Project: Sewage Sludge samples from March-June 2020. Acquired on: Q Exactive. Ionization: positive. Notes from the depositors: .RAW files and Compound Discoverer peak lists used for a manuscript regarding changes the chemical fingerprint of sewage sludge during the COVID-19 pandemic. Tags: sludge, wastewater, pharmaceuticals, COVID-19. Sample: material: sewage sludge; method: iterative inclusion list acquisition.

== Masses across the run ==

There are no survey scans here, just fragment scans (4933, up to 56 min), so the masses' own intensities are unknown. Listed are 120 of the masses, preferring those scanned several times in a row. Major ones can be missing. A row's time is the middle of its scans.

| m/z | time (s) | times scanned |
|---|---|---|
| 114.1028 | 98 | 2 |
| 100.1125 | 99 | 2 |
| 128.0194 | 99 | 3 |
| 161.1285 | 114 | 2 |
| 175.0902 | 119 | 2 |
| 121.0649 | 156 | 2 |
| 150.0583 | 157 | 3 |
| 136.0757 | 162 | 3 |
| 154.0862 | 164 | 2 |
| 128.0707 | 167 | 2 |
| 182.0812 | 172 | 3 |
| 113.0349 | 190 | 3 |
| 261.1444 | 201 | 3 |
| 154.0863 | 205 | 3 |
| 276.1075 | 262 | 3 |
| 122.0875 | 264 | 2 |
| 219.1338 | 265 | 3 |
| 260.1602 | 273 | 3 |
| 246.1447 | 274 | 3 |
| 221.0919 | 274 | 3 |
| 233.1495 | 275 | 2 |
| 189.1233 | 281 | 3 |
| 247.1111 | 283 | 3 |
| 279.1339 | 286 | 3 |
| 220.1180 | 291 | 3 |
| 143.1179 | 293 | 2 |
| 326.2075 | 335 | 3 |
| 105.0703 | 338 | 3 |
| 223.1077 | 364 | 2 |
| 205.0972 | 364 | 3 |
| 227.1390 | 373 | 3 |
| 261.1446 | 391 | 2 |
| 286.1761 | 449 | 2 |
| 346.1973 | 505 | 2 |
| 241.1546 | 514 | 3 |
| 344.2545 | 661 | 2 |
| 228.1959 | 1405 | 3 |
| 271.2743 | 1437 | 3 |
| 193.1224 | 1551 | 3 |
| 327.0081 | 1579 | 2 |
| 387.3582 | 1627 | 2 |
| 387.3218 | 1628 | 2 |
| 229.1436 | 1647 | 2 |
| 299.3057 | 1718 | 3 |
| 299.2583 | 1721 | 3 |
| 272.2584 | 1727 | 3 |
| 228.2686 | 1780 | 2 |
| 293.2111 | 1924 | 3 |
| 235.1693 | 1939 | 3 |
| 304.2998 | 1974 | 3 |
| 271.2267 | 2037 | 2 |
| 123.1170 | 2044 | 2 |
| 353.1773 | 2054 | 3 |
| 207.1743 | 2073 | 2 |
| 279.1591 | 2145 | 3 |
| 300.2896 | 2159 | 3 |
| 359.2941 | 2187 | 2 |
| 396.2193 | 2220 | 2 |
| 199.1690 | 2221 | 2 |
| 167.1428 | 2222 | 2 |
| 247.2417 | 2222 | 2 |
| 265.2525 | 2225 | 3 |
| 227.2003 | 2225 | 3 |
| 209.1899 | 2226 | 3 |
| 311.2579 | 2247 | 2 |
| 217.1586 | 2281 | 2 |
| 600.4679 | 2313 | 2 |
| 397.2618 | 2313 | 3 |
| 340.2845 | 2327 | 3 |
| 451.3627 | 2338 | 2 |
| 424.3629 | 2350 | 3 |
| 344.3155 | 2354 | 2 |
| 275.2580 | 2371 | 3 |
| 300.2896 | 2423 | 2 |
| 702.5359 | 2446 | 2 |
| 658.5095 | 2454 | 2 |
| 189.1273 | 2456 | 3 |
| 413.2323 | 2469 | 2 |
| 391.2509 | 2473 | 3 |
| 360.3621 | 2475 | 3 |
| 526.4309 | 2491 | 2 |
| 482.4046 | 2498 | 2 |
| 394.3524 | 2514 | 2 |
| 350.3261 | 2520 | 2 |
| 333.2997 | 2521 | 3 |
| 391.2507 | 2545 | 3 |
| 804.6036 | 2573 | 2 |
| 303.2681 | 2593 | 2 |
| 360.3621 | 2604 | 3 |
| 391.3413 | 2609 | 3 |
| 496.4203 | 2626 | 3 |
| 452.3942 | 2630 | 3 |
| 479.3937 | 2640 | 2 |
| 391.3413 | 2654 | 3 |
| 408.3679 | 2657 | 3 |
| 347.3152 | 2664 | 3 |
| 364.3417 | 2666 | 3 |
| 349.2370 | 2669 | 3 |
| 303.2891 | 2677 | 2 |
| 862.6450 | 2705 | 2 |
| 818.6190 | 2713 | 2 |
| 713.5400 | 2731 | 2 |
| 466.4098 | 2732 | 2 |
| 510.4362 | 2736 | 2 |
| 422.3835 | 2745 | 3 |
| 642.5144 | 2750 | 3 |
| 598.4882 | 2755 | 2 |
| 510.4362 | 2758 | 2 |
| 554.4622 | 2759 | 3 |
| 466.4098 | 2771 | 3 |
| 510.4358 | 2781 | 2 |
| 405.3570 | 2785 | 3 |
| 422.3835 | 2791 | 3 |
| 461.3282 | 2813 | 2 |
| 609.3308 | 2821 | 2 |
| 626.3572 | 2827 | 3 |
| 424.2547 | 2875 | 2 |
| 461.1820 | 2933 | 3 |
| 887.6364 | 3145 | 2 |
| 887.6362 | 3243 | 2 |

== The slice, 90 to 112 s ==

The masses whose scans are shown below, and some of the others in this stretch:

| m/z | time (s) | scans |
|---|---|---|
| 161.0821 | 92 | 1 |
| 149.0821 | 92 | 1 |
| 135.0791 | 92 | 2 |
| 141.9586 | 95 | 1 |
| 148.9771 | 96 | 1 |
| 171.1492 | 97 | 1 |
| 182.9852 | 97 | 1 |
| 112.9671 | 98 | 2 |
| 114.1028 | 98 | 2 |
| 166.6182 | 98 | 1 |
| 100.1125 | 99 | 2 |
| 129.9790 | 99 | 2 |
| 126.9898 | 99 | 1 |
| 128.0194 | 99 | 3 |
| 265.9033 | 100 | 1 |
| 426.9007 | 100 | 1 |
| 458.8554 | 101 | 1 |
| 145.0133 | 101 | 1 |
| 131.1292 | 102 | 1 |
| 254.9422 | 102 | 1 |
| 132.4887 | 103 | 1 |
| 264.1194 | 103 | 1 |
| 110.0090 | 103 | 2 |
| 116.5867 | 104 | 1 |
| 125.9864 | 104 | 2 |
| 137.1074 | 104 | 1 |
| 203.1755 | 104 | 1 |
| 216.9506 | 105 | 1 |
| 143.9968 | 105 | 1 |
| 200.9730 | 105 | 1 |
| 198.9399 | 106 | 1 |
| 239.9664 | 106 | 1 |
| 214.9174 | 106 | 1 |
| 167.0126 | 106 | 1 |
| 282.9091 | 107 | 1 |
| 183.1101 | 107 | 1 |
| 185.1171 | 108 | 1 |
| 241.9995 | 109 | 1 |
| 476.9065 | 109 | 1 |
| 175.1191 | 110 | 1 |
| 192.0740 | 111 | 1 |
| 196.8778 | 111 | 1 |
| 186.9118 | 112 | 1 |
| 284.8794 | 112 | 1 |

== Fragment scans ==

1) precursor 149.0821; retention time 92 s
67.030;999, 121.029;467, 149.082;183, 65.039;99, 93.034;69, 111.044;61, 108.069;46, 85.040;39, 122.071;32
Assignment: The ion is C7H9N4+.
Peak formulas, by exact mass: m/z 149.082 C7H9N4+ precursor; m/z 67.030 C3H3N2+; m/z 65.039 C5H5+
Chance of each structure for C7H8N4 [M+H]+: (2,6-dimethylpyrimidin-4-yl)cyanamide, Cc1cc(NC#N)nc(C)n1: 35%; 5,7-dimethyl-[1,2,4]triazolo[1,5-a]pyrimidine, Cc1cc(C)n2ncnc2n1: 8%; (4,6-Dimethylpyrimidin-2-yl)cyanamide, Cc1cc(C)nc(NC#N)n1: 6%; something else: 51%

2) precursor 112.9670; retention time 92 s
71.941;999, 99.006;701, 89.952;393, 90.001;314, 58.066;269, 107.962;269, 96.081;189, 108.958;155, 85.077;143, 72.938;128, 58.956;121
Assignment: Likely inorganic or metal-containing ion. This scan alone may not settle the call.

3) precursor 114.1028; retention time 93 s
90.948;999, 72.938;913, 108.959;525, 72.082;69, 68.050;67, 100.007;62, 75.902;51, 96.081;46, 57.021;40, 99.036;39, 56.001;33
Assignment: Tentative composition C5H12N3+. Some main peaks are unassigned, so the spectrum may be mixed.

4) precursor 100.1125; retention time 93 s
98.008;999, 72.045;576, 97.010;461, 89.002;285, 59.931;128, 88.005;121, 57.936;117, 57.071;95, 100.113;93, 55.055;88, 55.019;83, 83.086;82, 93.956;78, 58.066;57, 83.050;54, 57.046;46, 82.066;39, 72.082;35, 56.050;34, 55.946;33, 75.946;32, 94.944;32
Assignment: Fragments with one fitting formula: 83.086 C6H11+.

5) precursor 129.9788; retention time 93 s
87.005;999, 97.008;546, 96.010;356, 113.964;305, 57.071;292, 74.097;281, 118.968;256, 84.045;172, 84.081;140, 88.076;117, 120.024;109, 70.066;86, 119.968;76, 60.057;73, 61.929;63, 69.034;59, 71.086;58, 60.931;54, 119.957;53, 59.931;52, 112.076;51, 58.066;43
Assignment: Unknown.

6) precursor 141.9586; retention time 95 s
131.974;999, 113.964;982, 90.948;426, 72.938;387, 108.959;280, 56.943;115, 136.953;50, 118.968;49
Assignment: Likely inorganic or metal-containing ion.

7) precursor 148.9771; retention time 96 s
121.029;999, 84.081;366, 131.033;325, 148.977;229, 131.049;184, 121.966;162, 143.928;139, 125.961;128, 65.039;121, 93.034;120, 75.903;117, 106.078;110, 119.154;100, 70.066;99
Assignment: Likely inorganic or metal-containing ion. This scan alone may not settle the call.

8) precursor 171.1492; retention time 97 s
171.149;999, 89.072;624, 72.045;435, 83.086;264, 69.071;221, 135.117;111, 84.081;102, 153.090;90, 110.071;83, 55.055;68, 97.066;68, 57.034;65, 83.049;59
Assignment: [M+H]+ of C9H18N2O; best candidate, uncertain: 3-Cyclohexyl-1,1-dimethylurea, CN(C)C(=O)NC1CCCCC1.
Peak formulas, by exact mass: m/z 171.149 C9H19N2O+ precursor; m/z 97.066 C6H9O+; m/z 89.072 C3H9N2O+; m/z 84.081 C5H10N+; m/z 83.086 C6H11+; m/z 83.049 C5H7O+; m/z 72.045 C3H6NO+; m/z 69.071 C5H9+; m/z 57.034 C3H5O+; m/z 55.055 C4H7+
Chance of each structure for C9H18N2O [M+H]+: 3-Cyclohexyl-1,1-dimethylurea, CN(C)C(=O)NC1CCCCC1: 59%; something else: 41%

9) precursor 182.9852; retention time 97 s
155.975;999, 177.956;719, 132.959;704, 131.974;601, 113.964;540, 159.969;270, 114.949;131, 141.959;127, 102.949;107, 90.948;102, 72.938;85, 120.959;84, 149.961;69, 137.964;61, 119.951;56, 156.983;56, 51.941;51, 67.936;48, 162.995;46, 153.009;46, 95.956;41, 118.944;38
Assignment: Likely inorganic or metal-containing ion.

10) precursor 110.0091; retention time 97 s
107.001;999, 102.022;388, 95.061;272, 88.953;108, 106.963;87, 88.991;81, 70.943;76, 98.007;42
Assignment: Probably not a sample metabolite as such: magnesium adduct ion, MgC3H4NO2+. This scan alone may not settle the call.

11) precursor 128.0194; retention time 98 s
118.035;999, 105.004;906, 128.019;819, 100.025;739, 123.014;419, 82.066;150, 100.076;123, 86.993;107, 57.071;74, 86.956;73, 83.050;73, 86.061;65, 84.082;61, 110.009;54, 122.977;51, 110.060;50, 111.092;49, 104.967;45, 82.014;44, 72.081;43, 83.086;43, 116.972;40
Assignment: Probably not a sample metabolite as such: magnesium adduct ion, MgC3H6NO3+.

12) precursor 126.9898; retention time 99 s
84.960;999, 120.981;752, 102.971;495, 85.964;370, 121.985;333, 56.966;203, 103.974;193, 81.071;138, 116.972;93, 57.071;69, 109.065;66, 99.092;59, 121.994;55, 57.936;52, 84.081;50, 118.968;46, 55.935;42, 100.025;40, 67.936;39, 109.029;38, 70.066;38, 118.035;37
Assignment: Likely inorganic or metal-containing ion.

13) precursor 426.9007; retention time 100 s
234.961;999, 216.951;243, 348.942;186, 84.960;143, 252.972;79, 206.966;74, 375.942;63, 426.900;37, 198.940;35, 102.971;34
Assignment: Likely inorganic or metal-containing ion.

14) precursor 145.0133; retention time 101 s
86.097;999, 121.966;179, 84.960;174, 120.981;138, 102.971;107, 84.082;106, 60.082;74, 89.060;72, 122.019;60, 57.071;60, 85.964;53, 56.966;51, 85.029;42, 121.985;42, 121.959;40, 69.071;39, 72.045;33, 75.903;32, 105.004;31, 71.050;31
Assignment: Unknown.

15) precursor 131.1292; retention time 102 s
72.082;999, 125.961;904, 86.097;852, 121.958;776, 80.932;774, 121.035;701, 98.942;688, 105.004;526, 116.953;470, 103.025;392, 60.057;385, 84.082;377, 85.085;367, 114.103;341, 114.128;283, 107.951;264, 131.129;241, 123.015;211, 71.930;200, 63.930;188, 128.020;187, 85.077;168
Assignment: [M+H]+ of C5H14N4; best candidate, uncertain: Agmatine, N=C(N)NCCCCN. Some main peaks are unassigned, so the spectrum may be mixed.

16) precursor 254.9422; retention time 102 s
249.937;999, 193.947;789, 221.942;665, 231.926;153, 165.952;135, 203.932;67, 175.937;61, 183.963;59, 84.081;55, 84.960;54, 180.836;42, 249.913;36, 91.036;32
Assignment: Likely inorganic or metal-containing ion.

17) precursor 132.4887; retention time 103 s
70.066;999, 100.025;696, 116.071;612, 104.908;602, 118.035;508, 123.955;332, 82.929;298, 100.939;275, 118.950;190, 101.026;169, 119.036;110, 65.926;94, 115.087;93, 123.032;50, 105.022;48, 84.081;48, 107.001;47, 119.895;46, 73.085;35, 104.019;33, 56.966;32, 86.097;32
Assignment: Unassigned.

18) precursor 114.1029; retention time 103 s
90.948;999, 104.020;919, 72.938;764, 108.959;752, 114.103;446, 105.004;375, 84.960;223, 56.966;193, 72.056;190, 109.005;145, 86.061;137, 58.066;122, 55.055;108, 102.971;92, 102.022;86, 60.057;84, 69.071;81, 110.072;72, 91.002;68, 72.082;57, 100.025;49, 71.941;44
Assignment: Elutes with scan 15, and together they fit one molecule, C5H14N4, as [M+H]+ there and [M+H-NH3]+ here. So this ion is probably C5H12N3+.

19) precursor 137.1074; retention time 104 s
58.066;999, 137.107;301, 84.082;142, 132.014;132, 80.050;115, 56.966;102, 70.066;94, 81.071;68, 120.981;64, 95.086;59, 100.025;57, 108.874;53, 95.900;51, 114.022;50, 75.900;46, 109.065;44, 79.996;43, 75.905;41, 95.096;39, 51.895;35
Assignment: The ion is C8H13N2+.
Peak formulas, by exact mass: m/z 137.107 C8H13N2+ precursor; m/z 95.086 C7H11+; m/z 84.082 C5H10N+; m/z 81.071 C6H9+; m/z 80.050 C5H6N+; m/z 70.066 C4H8N+; m/z 58.066 C3H8N+

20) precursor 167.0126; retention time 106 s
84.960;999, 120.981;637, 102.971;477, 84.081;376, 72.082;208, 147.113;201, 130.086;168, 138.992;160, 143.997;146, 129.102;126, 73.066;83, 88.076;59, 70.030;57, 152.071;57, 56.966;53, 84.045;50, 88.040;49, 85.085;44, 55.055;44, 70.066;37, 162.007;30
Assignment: No annotation.

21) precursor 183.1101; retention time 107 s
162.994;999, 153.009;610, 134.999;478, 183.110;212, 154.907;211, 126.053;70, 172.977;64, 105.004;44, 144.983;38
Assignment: The ion is C7H16N2NaO2+. This scan alone may not settle the call. Some main peaks are unassigned, so the spectrum may be mixed.

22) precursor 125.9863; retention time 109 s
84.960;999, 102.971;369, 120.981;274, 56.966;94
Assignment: Probably not a sample metabolite as such: calcium adduct ion, CaC3H4NO2+.

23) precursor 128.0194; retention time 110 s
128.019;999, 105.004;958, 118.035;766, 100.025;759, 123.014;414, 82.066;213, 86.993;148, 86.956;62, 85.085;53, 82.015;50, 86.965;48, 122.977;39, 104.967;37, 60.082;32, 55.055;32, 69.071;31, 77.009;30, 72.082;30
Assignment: Probably not a sample metabolite as such: magnesium adduct ion, MgC3H6NO3+.

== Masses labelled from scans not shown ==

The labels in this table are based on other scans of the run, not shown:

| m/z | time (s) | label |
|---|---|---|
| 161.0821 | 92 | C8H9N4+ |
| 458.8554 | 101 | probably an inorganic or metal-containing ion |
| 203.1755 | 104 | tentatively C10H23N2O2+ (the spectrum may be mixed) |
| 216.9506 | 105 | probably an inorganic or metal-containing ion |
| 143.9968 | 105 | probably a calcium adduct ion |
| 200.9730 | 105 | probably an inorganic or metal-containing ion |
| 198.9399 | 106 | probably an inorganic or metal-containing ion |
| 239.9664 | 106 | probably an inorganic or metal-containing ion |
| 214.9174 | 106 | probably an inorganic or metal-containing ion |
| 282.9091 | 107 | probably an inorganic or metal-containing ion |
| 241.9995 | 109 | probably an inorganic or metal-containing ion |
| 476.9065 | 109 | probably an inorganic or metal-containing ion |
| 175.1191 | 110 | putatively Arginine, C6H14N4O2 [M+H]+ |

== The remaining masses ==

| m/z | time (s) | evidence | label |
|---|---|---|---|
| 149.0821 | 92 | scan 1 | C7H9N4+ |
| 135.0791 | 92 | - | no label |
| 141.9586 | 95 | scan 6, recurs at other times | probably an inorganic or metal-containing ion (perhaps background, or a peak's tail) |
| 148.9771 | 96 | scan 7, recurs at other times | probably an inorganic or metal-containing ion (perhaps background, or a peak's tail) |
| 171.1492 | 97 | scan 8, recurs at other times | tentatively 3-Cyclohexyl-1,1-dimethylurea, C9H18N2O [M+H]+ (perhaps background, or a peak's tail) |
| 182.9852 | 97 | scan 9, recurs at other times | probably an inorganic or metal-containing ion (perhaps background, or a peak's tail) |
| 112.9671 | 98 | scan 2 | probably an inorganic or metal-containing ion |
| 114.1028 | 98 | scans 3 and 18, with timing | probably [M+H-NH3]+ of the molecule that gives 131.1292 (tentatively Agmatine) |
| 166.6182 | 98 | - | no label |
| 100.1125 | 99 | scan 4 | no label |
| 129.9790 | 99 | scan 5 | no label |
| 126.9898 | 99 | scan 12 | probably an inorganic or metal-containing ion |
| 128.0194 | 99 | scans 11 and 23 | probably a magnesium adduct ion |
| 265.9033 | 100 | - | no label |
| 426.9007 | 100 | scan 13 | probably an inorganic or metal-containing ion |
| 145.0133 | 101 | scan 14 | no label |
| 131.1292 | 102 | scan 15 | tentatively Agmatine, C5H14N4 [M+H]+ (the spectrum may be mixed) |
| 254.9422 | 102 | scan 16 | probably an inorganic or metal-containing ion |
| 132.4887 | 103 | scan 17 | no label |
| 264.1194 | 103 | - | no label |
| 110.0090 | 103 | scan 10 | probably a magnesium adduct ion |
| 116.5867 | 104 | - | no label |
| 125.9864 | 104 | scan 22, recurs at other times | probably a calcium adduct ion (perhaps background, or a peak's tail) |
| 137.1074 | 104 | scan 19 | C8H13N2+ |
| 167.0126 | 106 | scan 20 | no label |
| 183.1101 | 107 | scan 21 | probably C7H16N2NaO2+ (the spectrum may be mixed) |
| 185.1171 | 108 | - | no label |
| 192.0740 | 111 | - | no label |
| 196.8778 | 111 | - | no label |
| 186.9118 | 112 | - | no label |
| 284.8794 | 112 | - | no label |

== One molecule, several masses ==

- At 102 s, 2 masses probably come from one molecule, tentatively Agmatine (C5H14N4): 131.1292 [M+H]+ and 114.1028 [M+H-NH3]+.